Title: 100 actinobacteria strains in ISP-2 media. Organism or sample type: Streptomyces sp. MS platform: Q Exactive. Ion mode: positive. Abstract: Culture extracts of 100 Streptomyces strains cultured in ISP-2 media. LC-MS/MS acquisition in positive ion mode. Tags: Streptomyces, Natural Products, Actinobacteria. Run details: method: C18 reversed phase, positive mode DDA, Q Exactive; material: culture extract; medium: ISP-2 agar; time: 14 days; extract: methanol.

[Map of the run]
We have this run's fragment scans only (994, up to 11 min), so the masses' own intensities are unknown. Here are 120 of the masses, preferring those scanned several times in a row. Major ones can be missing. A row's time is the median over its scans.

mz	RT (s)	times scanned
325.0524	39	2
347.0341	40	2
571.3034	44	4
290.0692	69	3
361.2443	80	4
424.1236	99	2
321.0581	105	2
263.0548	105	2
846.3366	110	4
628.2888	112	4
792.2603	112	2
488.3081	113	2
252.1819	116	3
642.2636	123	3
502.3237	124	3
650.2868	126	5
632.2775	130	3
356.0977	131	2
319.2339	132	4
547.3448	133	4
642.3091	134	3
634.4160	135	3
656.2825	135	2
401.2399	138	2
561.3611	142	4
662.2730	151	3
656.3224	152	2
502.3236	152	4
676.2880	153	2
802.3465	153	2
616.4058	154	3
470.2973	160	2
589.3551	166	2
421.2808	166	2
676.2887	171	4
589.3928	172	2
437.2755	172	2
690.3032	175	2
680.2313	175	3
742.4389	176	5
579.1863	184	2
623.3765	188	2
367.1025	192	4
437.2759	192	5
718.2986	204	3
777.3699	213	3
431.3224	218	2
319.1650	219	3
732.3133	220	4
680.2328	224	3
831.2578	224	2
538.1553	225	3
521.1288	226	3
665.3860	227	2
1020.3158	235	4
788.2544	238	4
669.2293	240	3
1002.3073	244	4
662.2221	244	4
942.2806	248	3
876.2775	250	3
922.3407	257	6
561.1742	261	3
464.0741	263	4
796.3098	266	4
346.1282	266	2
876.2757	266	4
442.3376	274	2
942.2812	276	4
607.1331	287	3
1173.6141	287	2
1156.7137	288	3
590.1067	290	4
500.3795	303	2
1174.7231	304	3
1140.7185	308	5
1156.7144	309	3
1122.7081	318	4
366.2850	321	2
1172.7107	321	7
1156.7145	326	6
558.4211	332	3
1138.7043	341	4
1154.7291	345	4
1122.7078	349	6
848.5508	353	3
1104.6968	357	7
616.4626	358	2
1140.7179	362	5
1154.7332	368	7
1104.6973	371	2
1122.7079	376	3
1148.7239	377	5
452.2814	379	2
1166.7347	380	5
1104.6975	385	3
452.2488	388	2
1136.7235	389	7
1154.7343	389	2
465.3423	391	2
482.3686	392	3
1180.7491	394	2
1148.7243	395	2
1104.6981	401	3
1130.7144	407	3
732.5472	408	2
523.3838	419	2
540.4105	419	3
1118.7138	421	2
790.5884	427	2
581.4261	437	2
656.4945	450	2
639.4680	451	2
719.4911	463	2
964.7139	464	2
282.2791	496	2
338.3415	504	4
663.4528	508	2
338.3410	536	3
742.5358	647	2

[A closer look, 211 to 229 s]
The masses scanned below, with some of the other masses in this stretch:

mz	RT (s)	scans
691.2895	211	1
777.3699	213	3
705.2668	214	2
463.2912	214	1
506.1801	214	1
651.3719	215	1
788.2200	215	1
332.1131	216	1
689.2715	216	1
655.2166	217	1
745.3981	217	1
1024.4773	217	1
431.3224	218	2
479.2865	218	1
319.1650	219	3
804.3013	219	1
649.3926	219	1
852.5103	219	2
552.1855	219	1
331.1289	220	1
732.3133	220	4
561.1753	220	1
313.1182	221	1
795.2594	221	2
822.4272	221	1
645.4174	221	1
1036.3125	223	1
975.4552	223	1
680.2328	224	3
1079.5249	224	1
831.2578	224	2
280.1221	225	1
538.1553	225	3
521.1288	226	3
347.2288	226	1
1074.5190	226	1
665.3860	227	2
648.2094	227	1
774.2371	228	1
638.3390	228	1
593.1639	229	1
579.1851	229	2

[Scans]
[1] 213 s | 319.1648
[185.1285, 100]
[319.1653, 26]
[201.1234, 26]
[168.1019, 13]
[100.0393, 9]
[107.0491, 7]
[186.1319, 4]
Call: Best ion formula, uncertain: C17H23N2O4+. Estimated probability 0.68.
Annotated peaks:
- 319.1653: C17H23N2O4+ (precursor)
- 201.1234: C9H17N2O3+ (loss of C8H6O)
- 185.1285: C9H17N2O2+ (loss of C8H6O2)
- 168.1019: C9H14NO2+ (loss of C8H9NO2)
- 107.0491: C7H7O+
- 100.0393: C4H6NO2+

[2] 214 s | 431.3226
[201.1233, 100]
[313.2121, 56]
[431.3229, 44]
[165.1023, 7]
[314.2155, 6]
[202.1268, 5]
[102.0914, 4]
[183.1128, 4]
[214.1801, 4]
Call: Low-mass fragments fit 165.1023 C9H13N2O+. Candidate ion formulas, none certain: C21H43N4O5+, score 0.44.

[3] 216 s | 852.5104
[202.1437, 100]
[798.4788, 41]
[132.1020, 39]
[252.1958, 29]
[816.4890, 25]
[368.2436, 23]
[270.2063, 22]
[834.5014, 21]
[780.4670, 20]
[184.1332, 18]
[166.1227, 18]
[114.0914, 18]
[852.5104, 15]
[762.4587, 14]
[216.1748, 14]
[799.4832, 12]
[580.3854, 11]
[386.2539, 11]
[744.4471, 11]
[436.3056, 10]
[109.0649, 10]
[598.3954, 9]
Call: C45H74NO14+; most likely C45H73NO14 as [M+H]+. No structure assigned. Estimated probability 0.86.
Annotated peaks:
- 852.5104: C45H74NO14+ (precursor)
- 834.5014: C45H72NO13+ (loss of H2O)
- 816.4890: C45H70NO12+ (loss of 2 H2O)
- 798.4788: C45H68NO11+ (loss of 3 H2O)
- 780.4670: C45H66NO10+
- 762.4587: C45H64NO9+
- 744.4471: C42H64O11+•
- 598.3954: C32H56NO9+
- 580.3854: C32H54NO8+
- 436.3056: C25H42NO5+
- 386.2539: C20H36NO6+
- 368.2436: C20H34NO5+
- 270.2063: C15H28NO3+
- 252.1958: C15H26NO2+
- 216.1748: C15H22N+
- 202.1437: C10H20NO3+
- 184.1332: C10H18NO2+
- 166.1227: C10H16NO+
- 132.1020: C6H14NO2+
- 114.0914: C6H12NO+
- 109.0649: C7H9O+

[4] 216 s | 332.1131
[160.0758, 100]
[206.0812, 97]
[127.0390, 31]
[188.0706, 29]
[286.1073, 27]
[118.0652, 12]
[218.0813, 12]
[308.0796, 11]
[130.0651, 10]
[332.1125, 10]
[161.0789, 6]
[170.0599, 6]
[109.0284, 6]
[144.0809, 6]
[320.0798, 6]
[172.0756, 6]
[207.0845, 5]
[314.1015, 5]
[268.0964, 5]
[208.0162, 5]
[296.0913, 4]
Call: C17H18NO6+; most likely C17H17NO6 as [M+H]+. No structure assigned. Estimated probability 0.92.
Annotated peaks:
- 332.1125: C17H18NO6+ (precursor)
- 314.1015: C17H16NO5+ (loss of H2O)
- 296.0913: C17H14NO4+ (loss of 2 H2O)
- 286.1073: C16H16NO4+ (loss of CH2O2)
- 268.0964: C16H14NO3+ (loss of CH2O2 + H2O)
- 218.0813: C12H12NO3+ (loss of C5H6O3)
- 206.0812: C11H12NO3+ (loss of C6H6O3)
- 188.0706: C11H10NO2+ (loss of C6H8O4)
- 172.0756: C11H10NO+ (loss of C6H8O5)
- 170.0599: C11H8NO+ (loss of C6H10O5)
- 160.0758: C10H10NO+ (loss of C7H8O5)
- 144.0809: C10H10N+ (loss of C7H8O6)
- 130.0651: C9H8N+
- 127.0390: C6H7O3+
- 118.0652: C8H8N+
- 109.0284: C6H5O2+

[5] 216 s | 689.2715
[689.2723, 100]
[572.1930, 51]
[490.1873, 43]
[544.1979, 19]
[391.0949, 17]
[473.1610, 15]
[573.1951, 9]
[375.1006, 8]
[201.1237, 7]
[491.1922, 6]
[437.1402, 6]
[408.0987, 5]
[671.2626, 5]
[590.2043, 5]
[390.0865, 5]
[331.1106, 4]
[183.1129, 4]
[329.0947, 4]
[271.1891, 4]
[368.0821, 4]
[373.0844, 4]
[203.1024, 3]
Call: Best ion formula, uncertain: C38H37N6O7+. Estimated probability 0.57.
Annotated peaks:
- 689.2723: C38H37N6O7+ (precursor)
- 671.2626: C38H35N6O6+ (loss of H2O)
- 590.2043: C33H28N5O6+ (loss of C5H9NO)
- 572.1930: C33H26N5O5+ (loss of C5H11NO2)
- 544.1979: C32H26N5O4+ (loss of C6H11NO3)
- 408.0987: C24H14N3O4+
- 203.1024: C8H15N2O4+
- 201.1237: C9H17N2O3+
- 183.1129: C9H15N2O2+

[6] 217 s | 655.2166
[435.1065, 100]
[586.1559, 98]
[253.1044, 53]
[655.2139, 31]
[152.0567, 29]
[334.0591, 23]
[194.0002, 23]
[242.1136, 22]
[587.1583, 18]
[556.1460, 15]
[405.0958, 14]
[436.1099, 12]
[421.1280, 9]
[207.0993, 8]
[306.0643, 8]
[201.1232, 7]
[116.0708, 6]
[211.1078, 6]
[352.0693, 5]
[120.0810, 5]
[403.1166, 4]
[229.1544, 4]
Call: Low-mass fragments fit 120.0810 C8H10N+, 116.0708 C5H10NO2+.

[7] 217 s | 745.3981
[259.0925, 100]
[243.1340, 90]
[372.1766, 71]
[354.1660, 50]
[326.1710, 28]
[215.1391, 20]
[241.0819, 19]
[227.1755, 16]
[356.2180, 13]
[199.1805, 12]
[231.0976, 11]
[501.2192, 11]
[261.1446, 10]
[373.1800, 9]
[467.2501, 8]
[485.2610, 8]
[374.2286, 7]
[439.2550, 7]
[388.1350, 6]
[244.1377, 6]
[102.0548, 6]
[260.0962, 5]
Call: C33H57N6O13+; most likely C33H56N6O13 as [M+H]+. No structure assigned. Estimated probability 0.81.
Annotated peaks:
- 501.2192: C21H33N4O10+
- 374.2286: C17H32N3O6+
- 356.2180: C17H30N3O5+
- 354.1660: C16H24N3O6+
- 326.1710: C15H24N3O5+
- 259.0925: C10H15N2O6+
- 243.1340: C11H19N2O4+
- 241.0819: C10H13N2O5+
- 231.0976: C9H15N2O5+
- 227.1755: C12H23N2O2+
- 215.1391: C10H19N2O3+
- 199.1805: C11H23N2O+
- 102.0548: C4H8NO2+
Structure candidates for C33H56N6O13 [M+H]+, most likely first:
- 0.05 CCC(C)C(NC(=O)C(CC(C)C)NC(=O)C(CCC(=O)O)NC(=O)C(CC(C)C)NC(=O)C(CCC(=O)O)NC(=O)C(N)CCC(=O)O)C(=O)O (in silico)
- 0.05 Des(diserylglycyl)ferrirhodin, CC(=CC(=O)N(O)CCCC(N)C(O)=NC(CCCN(O)C(=O)C=C(C)CCO)C(O)=NC(CCCN(O)C(=O)C=C(C)CCO)C(=O)O)CCO
- 0.04 CC(C)CC(N)C(=O)NC(CCC(=O)O)C(=O)NC(CCC(=O)O)C(=O)NC(CCC(=O)O)C(=O)NC(CC(C)C)C(=O)NC(CC(C)C)C(=O)O
- 0.03 CCC(C)C(NC(=O)C(N)CC(C)C)C(=O)NC(C(=O)NC(CCC(=O)O)C(=O)NC(CCC(=O)O)C(=O)NC(CCC(=O)O)C(=O)O)C(C)CC (in silico)
- 0.83 other

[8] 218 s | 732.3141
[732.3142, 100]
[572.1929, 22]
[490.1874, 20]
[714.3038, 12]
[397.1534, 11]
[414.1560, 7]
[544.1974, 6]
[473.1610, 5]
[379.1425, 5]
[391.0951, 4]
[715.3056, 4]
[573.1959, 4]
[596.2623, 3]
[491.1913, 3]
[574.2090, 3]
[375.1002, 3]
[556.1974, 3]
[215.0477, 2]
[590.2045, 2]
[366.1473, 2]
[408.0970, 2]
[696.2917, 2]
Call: Losses from the precursor: H2O to 714.3038.

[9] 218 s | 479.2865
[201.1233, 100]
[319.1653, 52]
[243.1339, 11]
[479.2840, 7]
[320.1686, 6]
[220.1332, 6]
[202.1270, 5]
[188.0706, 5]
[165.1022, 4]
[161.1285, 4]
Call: C24H39N4O6+; most likely C24H38N4O6 as [M+H]+. No structure assigned. Estimated probability 0.98. Class: Benzene and substituted derivatives.
Annotated peaks:
- 479.2840: C24H39N4O6+ (precursor)
- 319.1653: C17H23N2O4+ (loss of C7H16N2O2)
- 243.1339: C11H19N2O4+
- 220.1332: C13H18NO2+
- 201.1233: C9H17N2O3+
- 188.0706: C11H10NO2+
- 165.1022: C9H13N2O+
- 161.1285: C7H17N2O2+
Structure candidates for C24H38N4O6 [M+H]+, most likely first:
- 0.17 Terragine D, CC(=O)NCCCCCN(O)C(=O)CCC(=O)NCCCCCN(O)C(=O)Cc1ccccc1
- 0.05 CC(=O)N(O)CCCCCNC(=O)CCC(=O)N(O)CCCCCNC(=O)Cc1ccccc1 (in silico)
- 0.78 other

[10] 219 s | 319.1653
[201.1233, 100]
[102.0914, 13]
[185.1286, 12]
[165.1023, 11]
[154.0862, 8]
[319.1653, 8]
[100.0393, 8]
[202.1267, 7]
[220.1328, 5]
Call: C17H23N2O4+; most likely C17H22N2O4 as [M+H]+. No structure assigned. Estimated probability 0.94. Class: Benzene and substituted derivatives.
Annotated peaks:
- 319.1653: C17H23N2O4+ (precursor)
- 220.1328: C13H18NO2+ (loss of C4H5NO2)
- 201.1233: C9H17N2O3+ (loss of C8H6O)
- 185.1286: C9H17N2O2+ (loss of C8H6O2)
- 165.1023: C9H13N2O+ (loss of C8H10O3)
- 154.0862: C8H12NO2+ (loss of C9H11NO2)
- 102.0914: C5H12NO+
- 100.0393: C4H6NO2+
Structure candidates for C17H22N2O4 [M+H]+, most likely first:
- 0.31 Terragine B, O=C(Cc1ccccc1)N(O)CCCCCN1C(=O)CCC1=O
- 0.69 other

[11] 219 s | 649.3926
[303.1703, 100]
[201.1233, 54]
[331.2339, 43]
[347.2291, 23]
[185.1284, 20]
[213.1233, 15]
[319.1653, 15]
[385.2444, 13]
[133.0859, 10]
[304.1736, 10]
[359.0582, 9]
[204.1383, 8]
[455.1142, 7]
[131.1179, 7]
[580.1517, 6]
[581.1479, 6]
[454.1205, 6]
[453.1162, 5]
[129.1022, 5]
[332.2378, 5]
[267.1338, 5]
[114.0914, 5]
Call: C32H53N6O8+; most likely C32H52N6O8 as [M+H]+. No structure assigned. Estimated probability 0.72.
Annotated peaks:
- 385.2444: C18H33N4O5+
- 347.2291: C15H31N4O5+
- 331.2339: C15H31N4O4+
- 303.1703: C17H23N2O3+
- 267.1338: C13H19N2O4+
- 213.1233: C10H17N2O3+
- 204.1383: C13H18NO+
- 201.1233: C9H17N2O3+
- 185.1284: C9H17N2O2+
- 131.1179: C6H15N2O+
- 129.1022: C6H13N2O+
- 114.0914: C6H12NO+

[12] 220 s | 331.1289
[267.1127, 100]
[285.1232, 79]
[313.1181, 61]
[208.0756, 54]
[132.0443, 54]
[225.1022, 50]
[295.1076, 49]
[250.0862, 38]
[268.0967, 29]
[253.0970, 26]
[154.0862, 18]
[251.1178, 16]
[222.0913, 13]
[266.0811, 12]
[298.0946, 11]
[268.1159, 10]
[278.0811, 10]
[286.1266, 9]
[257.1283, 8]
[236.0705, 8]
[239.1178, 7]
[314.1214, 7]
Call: C17H19N2O5+; most likely C17H18N2O5 as [M+H]+. No structure assigned. Estimated probability 0.93.
Annotated peaks:
- 313.1181: C17H17N2O4+ (loss of H2O)
- 298.0946: C16H14N2O4+•
- 295.1076: C17H15N2O3+ (loss of 2 H2O)
- 285.1232: C16H17N2O3+ (loss of CH2O2)
- 278.0811: C17H12NO3+ (loss of 2 H2O + NH3)
- 268.0967: C16H14NO3+ (loss of CH5NO2)
- 267.1127: C16H15N2O2+ (loss of CH2O2 + H2O)
- 266.0811: C16H12NO3+
- 257.1283: C15H17N2O2+ (loss of C2H2O3)
- 253.0970: C15H13N2O2+ (loss of C2H6O3)
- 251.1178: C16H15N2O+ (loss of CH4O4)
- 250.0862: C16H12NO2+
- 239.1178: C15H15N2O+ (loss of C2H4O4)
- 236.0705: C15H10NO2+
- 225.1022: C14H13N2O+ (loss of C3H6O4)
- 222.0913: C15H12NO+ (loss of C2H7NO4)
- 208.0756: C14H10NO+ (loss of C3H9NO4)
- 154.0862: C8H12NO2+ (loss of C9H7NO3)
- 132.0443: C8H6NO+ (loss of C9H13NO4)

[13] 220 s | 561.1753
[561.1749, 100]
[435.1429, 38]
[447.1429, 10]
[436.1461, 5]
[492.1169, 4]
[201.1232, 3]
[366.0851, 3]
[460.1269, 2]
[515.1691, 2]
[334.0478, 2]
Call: Candidate ion formulas, none certain: C23H33N2O12S+, score 0.15.

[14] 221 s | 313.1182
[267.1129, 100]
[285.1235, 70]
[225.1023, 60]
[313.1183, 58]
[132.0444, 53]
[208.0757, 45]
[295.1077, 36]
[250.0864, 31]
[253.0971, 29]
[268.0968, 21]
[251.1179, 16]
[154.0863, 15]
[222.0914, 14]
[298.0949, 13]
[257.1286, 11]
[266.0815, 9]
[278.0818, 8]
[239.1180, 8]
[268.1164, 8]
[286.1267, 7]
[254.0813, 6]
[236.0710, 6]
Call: Elutes with scan 12, and the two masses fit one molecule, C17H18N2O5, as [M+H]+ there and [M+H-H2O]+ here. The ion is then C17H17N2O4+.
Annotated peaks:
- 313.1183: C17H17N2O4+ (precursor)
- 298.0949: C16H14N2O4+•
- 295.1077: C17H15N2O3+ (loss of H2O)
- 285.1235: C16H17N2O3+ (loss of CO)
- 278.0818: C17H12NO3+ (loss of H2O + NH3)
- 268.0968: C16H14NO3+ (loss of CH3NO)
- 267.1129: C16H15N2O2+ (loss of CH2O2)
- 266.0815: C16H12NO3+ (loss of CH5NO)
- 257.1286: C15H17N2O2+ (loss of C2O2)
- 254.0813: C15H12NO3+ (loss of C2H5NO)
- 253.0971: C15H13N2O2+ (loss of C2H4O2)
- 251.1179: C16H15N2O+ (loss of CH2O3)
- 250.0864: C16H12NO2+ (loss of CH5NO2)
- 239.1180: C15H15N2O+ (loss of C2H2O3)
- 236.0710: C15H10NO2+ (loss of C2H7NO2)
- 225.1023: C14H13N2O+ (loss of C3H4O3)
- 222.0914: C15H12NO+ (loss of C2H5NO3)
- 208.0757: C14H10NO+ (loss of C3H7NO3)
- 154.0863: C8H12NO2+ (loss of C9H5NO2)
- 132.0444: C8H6NO+ (loss of C9H11NO3)

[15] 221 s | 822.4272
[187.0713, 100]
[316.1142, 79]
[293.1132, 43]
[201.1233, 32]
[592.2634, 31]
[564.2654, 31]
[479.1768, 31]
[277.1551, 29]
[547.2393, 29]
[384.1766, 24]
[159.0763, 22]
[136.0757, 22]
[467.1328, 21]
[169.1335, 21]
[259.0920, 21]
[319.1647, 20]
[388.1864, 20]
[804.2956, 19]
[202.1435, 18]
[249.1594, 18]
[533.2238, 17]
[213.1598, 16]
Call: Low-mass fragments fit 159.0763 C6H11N2O3+, 136.0757 C8H10NO+. Possible markers: 136.0757 (tyrosine immonium).

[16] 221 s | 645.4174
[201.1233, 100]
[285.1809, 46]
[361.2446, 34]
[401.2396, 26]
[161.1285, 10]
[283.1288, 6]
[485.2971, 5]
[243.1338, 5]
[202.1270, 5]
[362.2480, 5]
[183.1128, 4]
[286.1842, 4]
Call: Best ion formula, uncertain: C30H57N6O9+. Estimated probability 0.68.
Annotated peaks:
- 485.2971: C23H41N4O7+ (loss of C7H16N2O2)
- 401.2396: C18H33N4O6+
- 361.2446: C16H33N4O5+
- 283.1288: C13H19N2O5+
- 243.1338: C11H19N2O4+
- 201.1233: C9H17N2O3+
- 183.1128: C9H15N2O2+
- 161.1285: C7H17N2O2+
Structure candidates for C30H56N6O9 [M+H]+, most likely first:
- 0.38 CCCCC(=O)NCCCCCN(O)C(=O)CCC(=O)NCCCCCN(O)C(=O)CCC(=O)NCCCCCN(O)C(C)=O
- 0.09 CC(=O)N(O)CCCCCNC(=O)CCC(=O)N(O)CCCCCNC(=O)CCC(=O)N(O)CCCCCNC(=O)CC(C)C
- 0.53 other

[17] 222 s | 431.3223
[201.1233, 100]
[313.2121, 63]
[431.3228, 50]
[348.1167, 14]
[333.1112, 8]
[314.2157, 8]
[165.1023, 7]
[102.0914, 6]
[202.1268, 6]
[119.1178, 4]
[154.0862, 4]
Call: Low-mass fragments fit 165.1023 C9H13N2O+, 102.0914 C5H12NO+. Candidate ion formulas, none certain: C21H43N4O5+, score 0.09.

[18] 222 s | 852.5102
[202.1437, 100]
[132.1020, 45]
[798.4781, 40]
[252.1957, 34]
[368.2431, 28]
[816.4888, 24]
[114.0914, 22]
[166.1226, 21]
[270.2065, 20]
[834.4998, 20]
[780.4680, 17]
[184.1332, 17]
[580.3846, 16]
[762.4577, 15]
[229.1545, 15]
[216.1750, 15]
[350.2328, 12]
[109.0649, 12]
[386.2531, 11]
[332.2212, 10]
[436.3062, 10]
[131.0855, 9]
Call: C45H74NO14+; most likely C45H73NO14 as [M+H]+. No structure assigned. Estimated probability 0.86.
Annotated peaks:
- 834.4998: C45H72NO13+ (loss of H2O)
- 816.4888: C45H70NO12+ (loss of 2 H2O)
- 798.4781: C45H68NO11+ (loss of 3 H2O)
- 780.4680: C45H66NO10+
- 762.4577: C45H64NO9+
- 580.3846: C32H54NO8+
- 436.3062: C25H42NO5+
- 386.2531: C20H36NO6+
- 368.2431: C20H34NO5+
- 350.2328: C20H32NO4+
- 332.2212: C20H30NO3+
- 270.2065: C15H28NO3+
- 252.1957: C15H26NO2+
- 216.1750: C15H22N+
- 202.1437: C10H20NO3+
- 184.1332: C10H18NO2+
- 166.1226: C10H16NO+
- 132.1020: C6H14NO2+
- 131.0855: C10H11+
- 114.0914: C6H12NO+
- 109.0649: C7H9O+

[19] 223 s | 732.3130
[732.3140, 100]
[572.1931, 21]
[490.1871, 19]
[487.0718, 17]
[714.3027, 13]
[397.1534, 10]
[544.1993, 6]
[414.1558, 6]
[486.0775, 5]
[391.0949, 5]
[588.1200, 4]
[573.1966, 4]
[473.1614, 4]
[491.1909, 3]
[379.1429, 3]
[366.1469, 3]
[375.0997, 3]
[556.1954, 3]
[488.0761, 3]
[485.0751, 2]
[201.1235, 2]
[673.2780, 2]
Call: Losses from the precursor: H2O to 714.3027.

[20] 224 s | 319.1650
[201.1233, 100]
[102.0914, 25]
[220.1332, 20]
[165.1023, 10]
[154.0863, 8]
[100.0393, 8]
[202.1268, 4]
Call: C17H23N2O4+; most likely C17H22N2O4 as [M+H]+. No structure assigned. Estimated probability 0.96.
Annotated peaks:
- 220.1332: C13H18NO2+ (loss of C4H5NO2)
- 201.1233: C9H17N2O3+ (loss of C8H6O)
- 165.1023: C9H13N2O+ (loss of C8H10O3)
- 154.0863: C8H12NO2+ (loss of C9H11NO2)
- 102.0914: C5H12NO+
- 100.0393: C4H6NO2+
Structure candidates for C17H22N2O4 [M+H]+, most likely first:
- 0.31 Terragine B, O=C(Cc1ccccc1)N(O)CCCCCN1C(=O)CCC1=O
- 0.69 other

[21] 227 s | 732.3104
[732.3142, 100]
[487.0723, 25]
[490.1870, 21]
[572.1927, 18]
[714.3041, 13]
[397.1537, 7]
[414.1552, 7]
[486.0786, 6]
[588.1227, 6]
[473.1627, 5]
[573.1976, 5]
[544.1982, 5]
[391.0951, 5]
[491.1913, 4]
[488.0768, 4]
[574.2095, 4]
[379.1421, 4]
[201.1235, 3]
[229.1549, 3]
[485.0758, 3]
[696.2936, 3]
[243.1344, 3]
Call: Not annotated.

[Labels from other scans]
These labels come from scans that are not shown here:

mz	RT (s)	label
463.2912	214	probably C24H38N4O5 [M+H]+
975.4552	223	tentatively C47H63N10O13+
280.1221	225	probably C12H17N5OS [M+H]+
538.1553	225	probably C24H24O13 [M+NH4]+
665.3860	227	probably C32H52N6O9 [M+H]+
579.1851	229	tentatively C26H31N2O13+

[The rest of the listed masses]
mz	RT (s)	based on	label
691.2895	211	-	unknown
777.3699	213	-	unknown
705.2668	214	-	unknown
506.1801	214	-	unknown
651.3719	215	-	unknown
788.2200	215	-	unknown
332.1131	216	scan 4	probably C17H17NO6 [M+H]+
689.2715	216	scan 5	tentatively C38H37N6O7+
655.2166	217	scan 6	unknown
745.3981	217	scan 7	probably C33H56N6O13 [M+H]+
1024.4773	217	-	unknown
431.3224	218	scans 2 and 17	unknown
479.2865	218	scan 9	probably C24H38N4O6 [M+H]+
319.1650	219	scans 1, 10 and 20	probably C17H22N2O4 [M+H]+
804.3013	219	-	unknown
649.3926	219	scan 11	probably C32H52N6O8 [M+H]+
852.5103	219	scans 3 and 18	probably C45H73NO14 [M+H]+
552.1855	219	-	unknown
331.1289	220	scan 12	probably C17H18N2O5 [M+H]+
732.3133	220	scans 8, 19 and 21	unknown
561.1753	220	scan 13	unknown
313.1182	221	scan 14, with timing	probably [M+H-H2O]+ of the molecule that gives 331.1289 (C17H18N2O5)
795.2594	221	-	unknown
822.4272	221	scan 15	unknown
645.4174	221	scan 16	tentatively C30H57N6O9+
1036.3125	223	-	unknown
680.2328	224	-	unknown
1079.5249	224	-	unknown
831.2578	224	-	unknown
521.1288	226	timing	probably [M+H]+ of the molecule that gives 538.1553 (C24H24O13)
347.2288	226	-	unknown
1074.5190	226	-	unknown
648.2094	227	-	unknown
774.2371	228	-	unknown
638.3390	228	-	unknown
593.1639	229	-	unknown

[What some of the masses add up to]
- At 220 s, 2 masses probably come from one molecule, C17H18N2O5: 331.1289 [M+H]+ and 313.1182 [M+H-H2O]+.
- At 225 s, 2 masses probably come from one molecule, C24H24O13: 538.1553 [M+NH4]+ and 521.1288 [M+H]+.